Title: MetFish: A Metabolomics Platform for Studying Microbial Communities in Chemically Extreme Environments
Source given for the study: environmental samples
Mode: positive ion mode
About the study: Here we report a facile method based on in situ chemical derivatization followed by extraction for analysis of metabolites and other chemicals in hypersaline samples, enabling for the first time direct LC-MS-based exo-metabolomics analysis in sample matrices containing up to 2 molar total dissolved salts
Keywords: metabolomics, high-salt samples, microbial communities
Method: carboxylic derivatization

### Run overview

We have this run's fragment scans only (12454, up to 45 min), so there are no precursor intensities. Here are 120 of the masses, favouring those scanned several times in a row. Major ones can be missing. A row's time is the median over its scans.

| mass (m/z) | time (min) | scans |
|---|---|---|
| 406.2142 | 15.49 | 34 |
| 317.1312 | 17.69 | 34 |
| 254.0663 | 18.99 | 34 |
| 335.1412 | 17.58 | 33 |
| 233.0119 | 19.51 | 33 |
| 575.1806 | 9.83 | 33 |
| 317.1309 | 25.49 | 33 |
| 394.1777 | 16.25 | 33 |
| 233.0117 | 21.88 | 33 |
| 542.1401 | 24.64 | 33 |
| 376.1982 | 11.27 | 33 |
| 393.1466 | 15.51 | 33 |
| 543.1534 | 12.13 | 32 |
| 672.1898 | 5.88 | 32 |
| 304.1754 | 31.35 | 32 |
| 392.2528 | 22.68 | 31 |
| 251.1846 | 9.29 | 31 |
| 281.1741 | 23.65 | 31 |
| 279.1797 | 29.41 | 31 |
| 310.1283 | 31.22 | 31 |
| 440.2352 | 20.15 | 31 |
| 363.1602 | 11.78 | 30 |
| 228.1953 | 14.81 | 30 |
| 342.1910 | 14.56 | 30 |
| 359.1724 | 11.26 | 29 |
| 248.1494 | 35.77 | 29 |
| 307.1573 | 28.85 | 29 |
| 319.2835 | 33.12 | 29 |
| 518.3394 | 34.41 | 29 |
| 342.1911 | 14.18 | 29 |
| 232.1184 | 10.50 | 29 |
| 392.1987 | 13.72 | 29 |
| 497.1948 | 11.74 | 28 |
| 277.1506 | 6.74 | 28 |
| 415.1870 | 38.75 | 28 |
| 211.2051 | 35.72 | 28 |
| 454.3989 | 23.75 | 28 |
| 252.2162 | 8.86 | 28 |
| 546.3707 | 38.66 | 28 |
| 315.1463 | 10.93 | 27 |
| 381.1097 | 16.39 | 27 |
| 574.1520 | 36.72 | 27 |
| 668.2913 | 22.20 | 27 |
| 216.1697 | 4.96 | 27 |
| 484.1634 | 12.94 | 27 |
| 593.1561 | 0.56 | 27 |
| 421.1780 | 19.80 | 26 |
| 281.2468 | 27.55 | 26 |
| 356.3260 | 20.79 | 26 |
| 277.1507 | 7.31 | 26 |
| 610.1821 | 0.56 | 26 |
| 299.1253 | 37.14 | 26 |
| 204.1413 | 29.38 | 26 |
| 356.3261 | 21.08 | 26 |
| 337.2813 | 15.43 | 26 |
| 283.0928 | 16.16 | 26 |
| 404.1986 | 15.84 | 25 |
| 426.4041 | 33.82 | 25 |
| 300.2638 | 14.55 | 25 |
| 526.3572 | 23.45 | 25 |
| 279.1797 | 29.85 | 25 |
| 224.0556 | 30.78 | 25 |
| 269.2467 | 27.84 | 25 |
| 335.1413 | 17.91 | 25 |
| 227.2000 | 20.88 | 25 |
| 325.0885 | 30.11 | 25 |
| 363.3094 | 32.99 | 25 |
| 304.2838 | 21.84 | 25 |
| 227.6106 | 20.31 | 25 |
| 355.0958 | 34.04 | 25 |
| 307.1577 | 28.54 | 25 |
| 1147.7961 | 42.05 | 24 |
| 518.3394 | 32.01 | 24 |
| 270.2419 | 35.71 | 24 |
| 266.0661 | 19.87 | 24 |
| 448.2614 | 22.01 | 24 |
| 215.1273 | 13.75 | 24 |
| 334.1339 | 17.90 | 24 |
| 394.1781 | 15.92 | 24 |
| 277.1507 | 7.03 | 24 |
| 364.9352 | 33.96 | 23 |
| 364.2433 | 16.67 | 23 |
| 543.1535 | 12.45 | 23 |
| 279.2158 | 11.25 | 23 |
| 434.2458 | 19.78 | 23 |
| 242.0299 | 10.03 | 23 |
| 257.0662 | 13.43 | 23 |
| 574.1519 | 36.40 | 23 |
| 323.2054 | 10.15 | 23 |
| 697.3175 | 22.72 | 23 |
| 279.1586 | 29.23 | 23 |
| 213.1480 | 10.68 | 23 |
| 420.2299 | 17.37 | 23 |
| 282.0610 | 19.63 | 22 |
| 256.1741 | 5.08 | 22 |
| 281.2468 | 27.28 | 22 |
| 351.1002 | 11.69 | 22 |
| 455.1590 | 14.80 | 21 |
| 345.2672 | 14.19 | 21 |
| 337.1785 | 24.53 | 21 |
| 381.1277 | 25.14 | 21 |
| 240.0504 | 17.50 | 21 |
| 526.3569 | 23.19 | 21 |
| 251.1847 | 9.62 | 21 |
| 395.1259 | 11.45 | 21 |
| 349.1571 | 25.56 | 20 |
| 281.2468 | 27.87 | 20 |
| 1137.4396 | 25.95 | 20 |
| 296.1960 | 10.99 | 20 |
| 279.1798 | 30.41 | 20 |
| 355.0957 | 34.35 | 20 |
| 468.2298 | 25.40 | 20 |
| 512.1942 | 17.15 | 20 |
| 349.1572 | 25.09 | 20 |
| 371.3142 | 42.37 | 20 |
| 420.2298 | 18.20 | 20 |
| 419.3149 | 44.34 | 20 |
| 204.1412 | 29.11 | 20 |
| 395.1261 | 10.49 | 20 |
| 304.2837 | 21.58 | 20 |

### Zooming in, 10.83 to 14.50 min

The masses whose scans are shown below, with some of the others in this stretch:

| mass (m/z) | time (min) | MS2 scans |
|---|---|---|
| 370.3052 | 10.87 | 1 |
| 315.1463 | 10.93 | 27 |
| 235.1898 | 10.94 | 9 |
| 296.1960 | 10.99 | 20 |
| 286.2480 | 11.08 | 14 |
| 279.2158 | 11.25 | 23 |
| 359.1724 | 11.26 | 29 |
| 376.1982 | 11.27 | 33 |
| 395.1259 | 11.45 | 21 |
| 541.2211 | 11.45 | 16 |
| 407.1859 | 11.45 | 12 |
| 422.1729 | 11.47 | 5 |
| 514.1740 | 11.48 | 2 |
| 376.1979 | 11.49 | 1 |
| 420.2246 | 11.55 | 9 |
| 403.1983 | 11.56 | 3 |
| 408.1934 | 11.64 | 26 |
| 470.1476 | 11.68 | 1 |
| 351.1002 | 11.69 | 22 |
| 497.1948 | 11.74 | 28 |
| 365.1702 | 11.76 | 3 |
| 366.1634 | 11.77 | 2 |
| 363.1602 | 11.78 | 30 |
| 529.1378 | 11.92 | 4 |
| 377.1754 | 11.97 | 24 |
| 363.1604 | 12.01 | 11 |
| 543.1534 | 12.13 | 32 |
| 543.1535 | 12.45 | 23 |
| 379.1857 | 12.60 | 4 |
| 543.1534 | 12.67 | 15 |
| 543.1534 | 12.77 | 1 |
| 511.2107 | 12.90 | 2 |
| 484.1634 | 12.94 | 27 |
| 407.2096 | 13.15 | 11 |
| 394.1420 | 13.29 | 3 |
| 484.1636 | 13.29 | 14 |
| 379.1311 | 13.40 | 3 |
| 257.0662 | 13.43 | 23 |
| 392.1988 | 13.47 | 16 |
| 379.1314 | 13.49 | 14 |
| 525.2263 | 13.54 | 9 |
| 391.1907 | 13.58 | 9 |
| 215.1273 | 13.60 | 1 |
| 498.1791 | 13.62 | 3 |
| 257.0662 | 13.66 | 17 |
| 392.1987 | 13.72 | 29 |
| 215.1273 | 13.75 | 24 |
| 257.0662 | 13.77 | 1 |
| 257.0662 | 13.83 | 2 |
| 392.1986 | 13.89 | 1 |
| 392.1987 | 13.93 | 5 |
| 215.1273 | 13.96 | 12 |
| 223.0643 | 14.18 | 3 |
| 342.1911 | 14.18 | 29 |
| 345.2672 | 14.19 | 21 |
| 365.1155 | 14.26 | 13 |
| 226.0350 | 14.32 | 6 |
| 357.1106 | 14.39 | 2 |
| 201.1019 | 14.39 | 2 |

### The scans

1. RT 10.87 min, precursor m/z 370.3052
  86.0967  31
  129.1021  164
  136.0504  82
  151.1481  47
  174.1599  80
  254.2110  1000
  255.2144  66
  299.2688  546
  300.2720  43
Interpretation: Low-mass fragments fit 136.0504 C6H6N3O+, 129.1021 C6H13N2O+.

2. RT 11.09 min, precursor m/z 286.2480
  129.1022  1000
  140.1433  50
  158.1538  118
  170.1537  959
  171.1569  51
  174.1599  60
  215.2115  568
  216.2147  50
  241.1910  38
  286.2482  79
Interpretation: The ion is C15H32N3O2+. A better scan would help confirm this.
Fragment ions:
  129.1022 C6H13N2O+
  140.1433 C9H18N+
  158.1538 C9H20NO+
  170.1537 C10H20NO+
  174.1599 C8H20N3O+
  215.2115 C12H27N2O+
  286.2482 C15H32N3O2+ precursor

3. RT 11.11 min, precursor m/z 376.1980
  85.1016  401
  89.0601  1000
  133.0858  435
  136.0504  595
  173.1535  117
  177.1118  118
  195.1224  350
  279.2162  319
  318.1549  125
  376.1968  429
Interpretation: [M+NH4]+ of C14H30O8S; a weak lead is CCCCCCOCCOCCOCCOCCOS(=O)(=O)O or something close to it.
Fragment ions:
  85.1016 C6H13+
  89.0601 C4H9O2+
  133.0858 C6H13O3+
  173.1535 C10H21O2+
  177.1118 C8H17O4+
  195.1224 C8H19O5+
  376.1968 C14H34NO8S+ precursor
Ranked candidates for C14H30O8S [M+NH4]+:
  CCCCCCOCCOCCOCCOCCOS(=O)(=O)O: 0.44
  something else: 0.56

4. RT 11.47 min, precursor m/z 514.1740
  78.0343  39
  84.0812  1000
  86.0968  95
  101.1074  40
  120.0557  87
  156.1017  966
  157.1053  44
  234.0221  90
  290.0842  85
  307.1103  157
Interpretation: Low-mass fragments fit 120.0557 C6H6N3+, 86.0968 C5H12N+, 84.0812 C5H10N+. Often a marker: 84.0812 (lysine or pipecolate immonium); isomers are possible.

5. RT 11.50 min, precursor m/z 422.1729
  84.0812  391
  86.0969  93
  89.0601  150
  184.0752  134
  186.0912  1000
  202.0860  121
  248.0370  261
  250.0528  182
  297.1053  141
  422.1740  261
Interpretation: The ion is C20H28N3O5S+.
Fragment ions:
  84.0812 C5H10N+
  86.0969 C5H12N+
  186.0912 C12H12NO+
  202.0860 C12H12NO2+
  422.1740 C20H28N3O5S+ precursor

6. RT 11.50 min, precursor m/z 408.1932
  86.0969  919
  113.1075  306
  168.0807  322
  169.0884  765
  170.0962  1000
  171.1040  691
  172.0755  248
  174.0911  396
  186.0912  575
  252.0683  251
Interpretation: Likely formula C20H29N3O4S ([M+H]+, ion C20H30N3O4S+).
Fragment ions:
  86.0969 C5H12N+
  113.1075 C6H13N2+
  169.0884 C12H11N+•
  170.0962 C12H12N+
  171.1040 C12H13N+•
  172.0755 C11H10NO+
  174.0911 C11H12NO+
  186.0912 C12H12NO+
Ranked candidates for C20H29N3O4S [M+H]+:
  CC(O)C(=O)NCCCCCNS(=O)(=O)c1cccc2c(N(C)C)cccc12 (in silico): 0.21
  something else: 0.79

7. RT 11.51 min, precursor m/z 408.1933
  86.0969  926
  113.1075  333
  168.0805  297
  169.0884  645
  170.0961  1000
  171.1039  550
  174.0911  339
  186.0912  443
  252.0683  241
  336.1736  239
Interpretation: Likely formula C20H29N3O4S ([M+H]+, ion C20H30N3O4S+).
Fragment ions:
  86.0969 C5H12N+
  113.1075 C6H13N2+
  169.0884 C12H11N+•
  170.0961 C12H12N+
  171.1039 C12H13N+•
  174.0911 C11H12NO+
  186.0912 C12H12NO+
Ranked candidates for C20H29N3O4S [M+H]+:
  CC(O)C(=O)NCCCCCNS(=O)(=O)c1cccc2c(N(C)C)cccc12 (in silico): 0.21
  something else: 0.79

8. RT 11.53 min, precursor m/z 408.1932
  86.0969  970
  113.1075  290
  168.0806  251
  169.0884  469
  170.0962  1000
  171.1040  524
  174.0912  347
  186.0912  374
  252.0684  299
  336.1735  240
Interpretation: Likely formula C20H29N3O4S ([M+H]+, ion C20H30N3O4S+).
Fragment ions:
  86.0969 C5H12N+
  113.1075 C6H13N2+
  169.0884 C12H11N+•
  170.0962 C12H12N+
  171.1040 C12H13N+•
  174.0912 C11H12NO+
  186.0912 C12H12NO+
Ranked candidates for C20H29N3O4S [M+H]+:
  CC(O)C(=O)NCCCCCNS(=O)(=O)c1cccc2c(N(C)C)cccc12 (in silico): 0.21
  something else: 0.79

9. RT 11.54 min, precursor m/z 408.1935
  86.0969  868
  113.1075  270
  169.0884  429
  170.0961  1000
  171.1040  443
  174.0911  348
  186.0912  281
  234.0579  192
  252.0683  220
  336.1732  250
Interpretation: Likely formula C20H29N3O4S ([M+H]+, ion C20H30N3O4S+).
Fragment ions:
  86.0969 C5H12N+
  113.1075 C6H13N2+
  169.0884 C12H11N+•
  170.0961 C12H12N+
  171.1040 C12H13N+•
  174.0911 C11H12NO+
  186.0912 C12H12NO+
Ranked candidates for C20H29N3O4S [M+H]+:
  CC(O)C(=O)NCCCCCNS(=O)(=O)c1cccc2c(N(C)C)cccc12 (in silico): 0.21
  something else: 0.79

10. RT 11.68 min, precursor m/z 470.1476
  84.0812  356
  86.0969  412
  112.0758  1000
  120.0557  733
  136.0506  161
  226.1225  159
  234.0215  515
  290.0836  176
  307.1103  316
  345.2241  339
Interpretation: Ion formula probably C22H24N5O5S+.
Fragment ions:
  84.0812 C5H10N+
  86.0969 C5H12N+
  112.0758 C6H10NO+
  120.0557 C6H6N3+
  136.0506 C6H6N3O+
  234.0215 C9H6N4O2S+•

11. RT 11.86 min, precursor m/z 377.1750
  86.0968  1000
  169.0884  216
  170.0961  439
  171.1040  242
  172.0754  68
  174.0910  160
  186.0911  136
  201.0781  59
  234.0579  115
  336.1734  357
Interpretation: Ion formula probably C17H25N6O2S+. This ion alone may not settle the call.
Fragment ions:
  86.0968 C5H12N+
  169.0884 C12H11N+•
  170.0961 C12H12N+
  171.1040 C12H13N+•
  172.0754 C11H10NO+
  174.0910 C11H12NO+
  186.0911 C12H12NO+
  201.0781 C10H9N4O+
  234.0579 C10H10N4OS+•
  336.1734 C15H24N6OS+•

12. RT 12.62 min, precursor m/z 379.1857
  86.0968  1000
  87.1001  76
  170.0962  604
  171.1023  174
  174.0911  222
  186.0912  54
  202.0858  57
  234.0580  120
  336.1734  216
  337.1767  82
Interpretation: Ion formula probably C19H28N3O3S+. The selected precursor is its M+1 isotope peak.

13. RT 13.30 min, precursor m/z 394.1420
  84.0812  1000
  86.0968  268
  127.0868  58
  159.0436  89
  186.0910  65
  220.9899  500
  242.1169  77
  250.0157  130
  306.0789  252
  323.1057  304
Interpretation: Ion formula probably C18H24N3O5S+.
Fragment ions:
  84.0812 C5H10N+
  86.0968 C5H12N+
  127.0868 C6H11N2O+
  159.0436 C10H7O2+
  186.0910 C12H12NO+
Ranked candidates for C18H23N3O5S [M+H]+:
  CCNC(=O)NCCCCCNS(=O)(=O)C1=CC(=O)c2ccccc2C1=O (in silico): 0.10
  something else: 0.90

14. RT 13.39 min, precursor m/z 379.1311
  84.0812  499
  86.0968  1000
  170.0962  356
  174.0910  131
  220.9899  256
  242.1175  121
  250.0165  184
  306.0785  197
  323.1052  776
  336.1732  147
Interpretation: Likely formula C18H22N2O5S ([M+H]+, ion C18H23N2O5S+).
Fragment ions:
  84.0812 C5H10N+
  86.0968 C5H12N+
  170.0962 C12H12N+
  174.0910 C11H12NO+
  242.1175 C15H16NO2+

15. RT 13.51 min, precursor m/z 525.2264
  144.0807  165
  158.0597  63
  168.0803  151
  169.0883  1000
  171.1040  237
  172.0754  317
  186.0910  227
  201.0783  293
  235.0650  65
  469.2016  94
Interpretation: Low-mass fragments fit 144.0807 C10H10N+.

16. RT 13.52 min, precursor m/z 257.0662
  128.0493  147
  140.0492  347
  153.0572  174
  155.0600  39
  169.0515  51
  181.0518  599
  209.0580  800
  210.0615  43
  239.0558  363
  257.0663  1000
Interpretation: Likely formula C12H8N4O3 ([M+H]+, ion C12H9N4O3+).
Fragment ions:
  128.0493 C9H6N+
  140.0492 C10H6N+
  153.0572 C11H7N+•
  169.0515 C9H5N4+
  257.0663 C12H9N4O3+ precursor

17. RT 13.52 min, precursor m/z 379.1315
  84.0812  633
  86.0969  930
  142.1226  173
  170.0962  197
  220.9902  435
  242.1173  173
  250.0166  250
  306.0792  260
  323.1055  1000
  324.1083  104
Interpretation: Likely formula C18H22N2O5S ([M+H]+, ion C18H23N2O5S+).
Fragment ions:
  84.0812 C5H10N+
  86.0969 C5H12N+
  142.1226 C8H16NO+
  170.0962 C12H12N+
  242.1173 C15H16NO2+
  250.0166 C11H8NO4S+

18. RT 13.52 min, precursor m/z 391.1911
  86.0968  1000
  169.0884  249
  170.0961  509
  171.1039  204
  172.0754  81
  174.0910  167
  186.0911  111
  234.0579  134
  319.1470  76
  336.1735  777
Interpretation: Low-mass fragments fit 86.0968 C5H12N+.

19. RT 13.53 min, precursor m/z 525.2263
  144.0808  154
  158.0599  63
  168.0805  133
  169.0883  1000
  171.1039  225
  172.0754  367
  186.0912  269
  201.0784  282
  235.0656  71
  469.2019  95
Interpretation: Low-mass fragments fit 144.0808 C10H10N+.

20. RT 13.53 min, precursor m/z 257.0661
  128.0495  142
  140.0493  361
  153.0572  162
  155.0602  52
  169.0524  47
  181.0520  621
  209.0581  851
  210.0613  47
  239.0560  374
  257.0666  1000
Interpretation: Likely formula C12H8N4O3 ([M+H]+, ion C12H9N4O3+).
Fragment ions:
  128.0495 C9H6N+
  140.0493 C10H6N+
  153.0572 C11H7N+•
  239.0560 C12H7N4O2+
  257.0666 C12H9N4O3+ precursor

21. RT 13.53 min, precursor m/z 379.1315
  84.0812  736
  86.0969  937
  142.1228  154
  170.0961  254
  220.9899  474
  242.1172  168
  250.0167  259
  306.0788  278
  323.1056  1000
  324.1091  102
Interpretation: Likely formula C18H22N2O5S ([M+H]+, ion C18H23N2O5S+).
Fragment ions:
  84.0812 C5H10N+
  86.0969 C5H12N+
  142.1228 C8H16NO+
  170.0961 C12H12N+
  242.1172 C15H16NO2+
  250.0167 C11H8NO4S+

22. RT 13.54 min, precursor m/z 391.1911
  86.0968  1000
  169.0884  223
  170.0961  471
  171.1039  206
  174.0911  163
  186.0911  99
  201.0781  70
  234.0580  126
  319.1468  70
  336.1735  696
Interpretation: Low-mass fragments fit 86.0968 C5H12N+.

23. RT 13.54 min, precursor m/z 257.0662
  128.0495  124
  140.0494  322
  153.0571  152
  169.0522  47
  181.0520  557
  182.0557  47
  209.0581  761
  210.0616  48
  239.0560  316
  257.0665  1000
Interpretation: Likely formula C12H8N4O3 ([M+H]+, ion C12H9N4O3+).
Fragment ions:
  128.0495 C9H6N+
  140.0494 C10H6N+
  153.0571 C11H7N+•
  169.0522 C9H5N4+
  239.0560 C12H7N4O2+
  257.0665 C12H9N4O3+ precursor

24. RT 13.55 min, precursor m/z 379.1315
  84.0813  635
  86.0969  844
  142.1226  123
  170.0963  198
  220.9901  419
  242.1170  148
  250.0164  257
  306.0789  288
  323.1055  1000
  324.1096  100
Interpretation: Likely formula C18H22N2O5S ([M+H]+, ion C18H23N2O5S+).
Fragment ions:
  84.0813 C5H10N+
  86.0969 C5H12N+
  142.1226 C8H16NO+
  170.0963 C12H12N+

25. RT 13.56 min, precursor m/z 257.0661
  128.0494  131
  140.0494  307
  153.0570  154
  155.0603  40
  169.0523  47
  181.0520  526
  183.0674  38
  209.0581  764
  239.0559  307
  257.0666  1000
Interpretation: Likely formula C12H8N4O3 ([M+H]+, ion C12H9N4O3+).
Fragment ions:
  128.0494 C9H6N+
  140.0494 C10H6N+
  153.0570 C11H7N+•
  183.0674 C10H7N4+
  257.0666 C12H9N4O3+ precursor

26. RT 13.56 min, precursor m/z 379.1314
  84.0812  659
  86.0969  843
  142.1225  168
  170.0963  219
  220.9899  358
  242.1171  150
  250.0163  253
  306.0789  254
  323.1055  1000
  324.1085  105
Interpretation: Likely formula C18H22N2O5S ([M+H]+, ion C18H23N2O5S+).
Fragment ions:
  84.0812 C5H10N+
  86.0969 C5H12N+
  142.1225 C8H16NO+
  170.0963 C12H12N+

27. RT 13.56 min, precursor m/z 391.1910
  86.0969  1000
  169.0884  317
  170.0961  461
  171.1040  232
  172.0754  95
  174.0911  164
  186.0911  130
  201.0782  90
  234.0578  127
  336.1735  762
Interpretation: Low-mass fragments fit 86.0969 C5H12N+.

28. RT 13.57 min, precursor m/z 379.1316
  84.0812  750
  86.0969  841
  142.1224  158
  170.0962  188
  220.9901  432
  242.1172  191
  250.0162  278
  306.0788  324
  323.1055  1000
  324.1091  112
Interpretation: Likely formula C18H22N2O5S ([M+H]+, ion C18H23N2O5S+).
Fragment ions:
  84.0812 C5H10N+
  86.0969 C5H12N+
  142.1224 C8H16NO+
  170.0962 C12H12N+

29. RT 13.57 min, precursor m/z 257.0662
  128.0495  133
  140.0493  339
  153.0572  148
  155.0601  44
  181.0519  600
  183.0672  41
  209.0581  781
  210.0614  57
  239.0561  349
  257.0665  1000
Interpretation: Likely formula C12H8N4O3 ([M+H]+, ion C12H9N4O3+).
Fragment ions:
  128.0495 C9H6N+
  140.0493 C10H6N+
  153.0572 C11H7N+•
  183.0672 C10H7N4+
  239.0561 C12H7N4O2+
  257.0665 C12H9N4O3+ precursor

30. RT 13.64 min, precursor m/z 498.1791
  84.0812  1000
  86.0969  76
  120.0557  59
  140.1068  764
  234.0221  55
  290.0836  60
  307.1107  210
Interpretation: Low-mass fragments fit 120.0557 C6H6N3+, 86.0969 C5H12N+, 84.0812 C5H10N+. Often a marker: 84.0812 (lysine or pipecolate immonium); isomers are possible.

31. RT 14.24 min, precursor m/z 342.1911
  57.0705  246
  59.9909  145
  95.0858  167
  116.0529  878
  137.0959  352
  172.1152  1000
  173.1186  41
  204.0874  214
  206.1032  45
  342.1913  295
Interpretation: Low-mass fragments fit 95.0858 C7H11+, 57.0705 C4H9+.

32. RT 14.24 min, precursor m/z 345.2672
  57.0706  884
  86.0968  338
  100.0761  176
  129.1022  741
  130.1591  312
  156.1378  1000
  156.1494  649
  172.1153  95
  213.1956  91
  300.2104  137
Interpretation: Losses from the precursor: C2H7N to 300.2104. Low-mass fragments fit 156.1494 C8H18N3+, 130.1591 C8H20N+, 129.1022 C6H13N2O+, 100.0761 C5H10NO+, 86.0968 C5H12N+. Often a marker: 86.0968 (leucine or isoleucine immonium); isomers are possible.

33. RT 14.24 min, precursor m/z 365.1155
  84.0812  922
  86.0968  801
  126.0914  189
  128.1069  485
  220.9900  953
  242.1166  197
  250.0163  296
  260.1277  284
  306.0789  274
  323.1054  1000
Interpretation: Ion formula probably C17H21N2O5S+.
Fragment ions:
  84.0812 C5H10N+
  86.0968 C5H12N+
  126.0914 C7H12NO+
  128.1069 C7H14NO+

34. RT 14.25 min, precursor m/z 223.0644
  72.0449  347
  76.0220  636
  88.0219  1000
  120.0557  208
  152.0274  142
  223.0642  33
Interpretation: Ion formula probably C9H11N4OS+.
Fragment ions:
  72.0449 C3H6NO+
  76.0220 C2H6NS+
  88.0219 C3H6NS+
  120.0557 C6H6N3+
  152.0274 C6H6N3S+
  223.0642 C9H11N4OS+ precursor
Ranked candidates for C9H10N4OS [M+H]+:
  CN(C)C(=S)On1nnc2ccccc21 (in silico): 0.16
  something else: 0.84

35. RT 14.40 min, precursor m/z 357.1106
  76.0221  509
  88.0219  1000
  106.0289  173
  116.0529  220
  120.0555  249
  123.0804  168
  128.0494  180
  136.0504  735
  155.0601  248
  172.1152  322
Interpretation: Low-mass fragments fit 136.0504 C6H6N3O+, 128.0494 C9H6N+, 123.0804 C8H11O+, 120.0555 C6H6N3+.

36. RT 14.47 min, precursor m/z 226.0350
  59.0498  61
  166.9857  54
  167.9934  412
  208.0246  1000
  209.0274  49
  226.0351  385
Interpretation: [M+H]+ of C10H11NOS2; a weak lead is 1-(1,3-benzothiazol-2-ylsulfanyl)propan-2-ol, CC(O)CSc1nc2ccccc2s1 or something close to it.
Fragment ions:
  59.0498 C3H7O+
  167.9934 C7H6NS2+
  208.0246 C10H10NS2+
  226.0351 C10H12NOS2+ precursor
Ranked candidates for C10H11NOS2 [M+H]+:
  1-(1,3-benzothiazol-2-ylsulfanyl)propan-2-ol, CC(O)CSc1nc2ccccc2s1: 0.32
  3-(1,3-benzothiazol-2-ylsulfanyl)propan-1-ol, OCCCSc1nc2ccccc2s1: 0.06
  something else: 0.62

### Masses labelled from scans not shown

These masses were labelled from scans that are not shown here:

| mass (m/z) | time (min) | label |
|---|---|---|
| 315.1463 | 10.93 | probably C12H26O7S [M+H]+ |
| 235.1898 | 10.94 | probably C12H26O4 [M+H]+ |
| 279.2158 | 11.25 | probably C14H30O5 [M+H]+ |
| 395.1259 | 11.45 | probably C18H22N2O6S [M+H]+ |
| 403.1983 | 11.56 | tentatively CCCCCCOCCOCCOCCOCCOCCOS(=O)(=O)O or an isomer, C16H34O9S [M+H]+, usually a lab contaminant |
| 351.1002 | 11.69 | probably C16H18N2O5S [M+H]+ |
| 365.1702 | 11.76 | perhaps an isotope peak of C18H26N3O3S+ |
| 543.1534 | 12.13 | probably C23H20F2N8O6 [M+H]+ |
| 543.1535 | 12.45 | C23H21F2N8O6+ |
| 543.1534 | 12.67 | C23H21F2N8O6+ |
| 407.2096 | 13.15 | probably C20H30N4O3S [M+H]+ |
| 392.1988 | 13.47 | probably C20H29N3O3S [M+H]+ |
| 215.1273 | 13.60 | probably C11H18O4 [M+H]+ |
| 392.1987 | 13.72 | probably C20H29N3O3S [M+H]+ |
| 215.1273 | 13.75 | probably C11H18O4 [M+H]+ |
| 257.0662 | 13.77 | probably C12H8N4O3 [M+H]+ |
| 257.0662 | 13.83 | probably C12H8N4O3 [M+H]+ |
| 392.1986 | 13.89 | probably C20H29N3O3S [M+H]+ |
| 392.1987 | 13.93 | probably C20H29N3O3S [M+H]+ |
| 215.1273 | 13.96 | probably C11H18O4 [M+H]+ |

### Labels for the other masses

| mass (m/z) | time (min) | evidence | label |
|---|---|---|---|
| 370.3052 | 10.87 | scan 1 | not assigned |
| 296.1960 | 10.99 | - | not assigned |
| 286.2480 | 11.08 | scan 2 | probably C15H32N3O2+ |
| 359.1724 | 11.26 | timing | probably [M+H]+ of the molecule that gives 376.1982 (tentatively CCCCCCOCCOCCOCCOCCOS(=O)(=O)O or an isomer), usually a lab contaminant |
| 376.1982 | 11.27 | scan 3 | tentatively CCCCCCOCCOCCOCCOCCOS(=O)(=O)O or an isomer, C14H30O8S [M+NH4]+, usually a lab contaminant |
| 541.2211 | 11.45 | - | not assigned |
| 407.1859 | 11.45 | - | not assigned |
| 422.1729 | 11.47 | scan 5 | C20H28N3O5S+ |
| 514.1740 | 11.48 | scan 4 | not assigned |
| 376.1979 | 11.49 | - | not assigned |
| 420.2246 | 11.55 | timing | probably [M+NH4]+ of the molecule that gives 403.1983 (tentatively CCCCCCOCCOCCOCCOCCOCCOS(=O)(=O)O or an isomer), usually a lab contaminant |
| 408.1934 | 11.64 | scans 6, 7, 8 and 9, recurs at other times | probably C20H29N3O4S [M+H]+ (perhaps background, or a peak's tail) |
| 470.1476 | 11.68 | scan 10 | tentatively C22H24N5O5S+ |
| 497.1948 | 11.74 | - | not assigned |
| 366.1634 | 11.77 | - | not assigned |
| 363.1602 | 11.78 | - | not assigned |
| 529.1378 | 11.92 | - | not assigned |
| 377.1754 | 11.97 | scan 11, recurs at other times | tentatively C17H25N6O2S+ (perhaps background, or a peak's tail) |
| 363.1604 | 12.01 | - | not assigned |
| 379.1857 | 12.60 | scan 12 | perhaps an isotope peak of C19H28N3O3S+ |
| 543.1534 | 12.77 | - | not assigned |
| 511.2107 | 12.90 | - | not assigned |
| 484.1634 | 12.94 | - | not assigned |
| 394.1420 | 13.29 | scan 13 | tentatively C18H24N3O5S+ |
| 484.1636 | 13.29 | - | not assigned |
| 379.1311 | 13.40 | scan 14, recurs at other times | probably C18H22N2O5S [M+H]+ (perhaps background, or a peak's tail) |
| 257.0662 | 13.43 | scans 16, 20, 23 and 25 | probably C12H8N4O3 [M+H]+ |
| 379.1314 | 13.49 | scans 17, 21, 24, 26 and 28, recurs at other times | probably C18H22N2O5S [M+H]+ (perhaps background, or a peak's tail) |
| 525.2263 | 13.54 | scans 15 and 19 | not assigned |
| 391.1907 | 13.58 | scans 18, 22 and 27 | not assigned |
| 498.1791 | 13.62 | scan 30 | not assigned |
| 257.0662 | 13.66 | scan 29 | probably C12H8N4O3 [M+H]+ |
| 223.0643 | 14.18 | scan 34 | tentatively C9H11N4OS+ |
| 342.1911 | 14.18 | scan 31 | not assigned |
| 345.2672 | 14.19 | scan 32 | not assigned |
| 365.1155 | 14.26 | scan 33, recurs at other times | tentatively C17H21N2O5S+ (perhaps background, or a peak's tail) |
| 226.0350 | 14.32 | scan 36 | tentatively 1-(1,3-benzothiazol-2-ylsulfanyl)propan-2-ol or an isomer, C10H11NOS2 [M+H]+ |
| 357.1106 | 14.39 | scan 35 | not assigned |
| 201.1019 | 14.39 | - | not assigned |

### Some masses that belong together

- At 11.27 min, 2 masses probably come from one molecule, tentatively CCCCCCOCCOCCOCCOCCOS(=O)(=O)O or an isomer (C14H30O8S), usually a lab contaminant: 376.1982 [M+NH4]+ and 359.1724 [M+H]+.
- At 11.56 min, 2 masses probably come from one molecule, tentatively CCCCCCOCCOCCOCCOCCOCCOS(=O)(=O)O or an isomer (C16H34O9S), usually a lab contaminant: 403.1983 [M+H]+ and 420.2246 [M+NH4]+.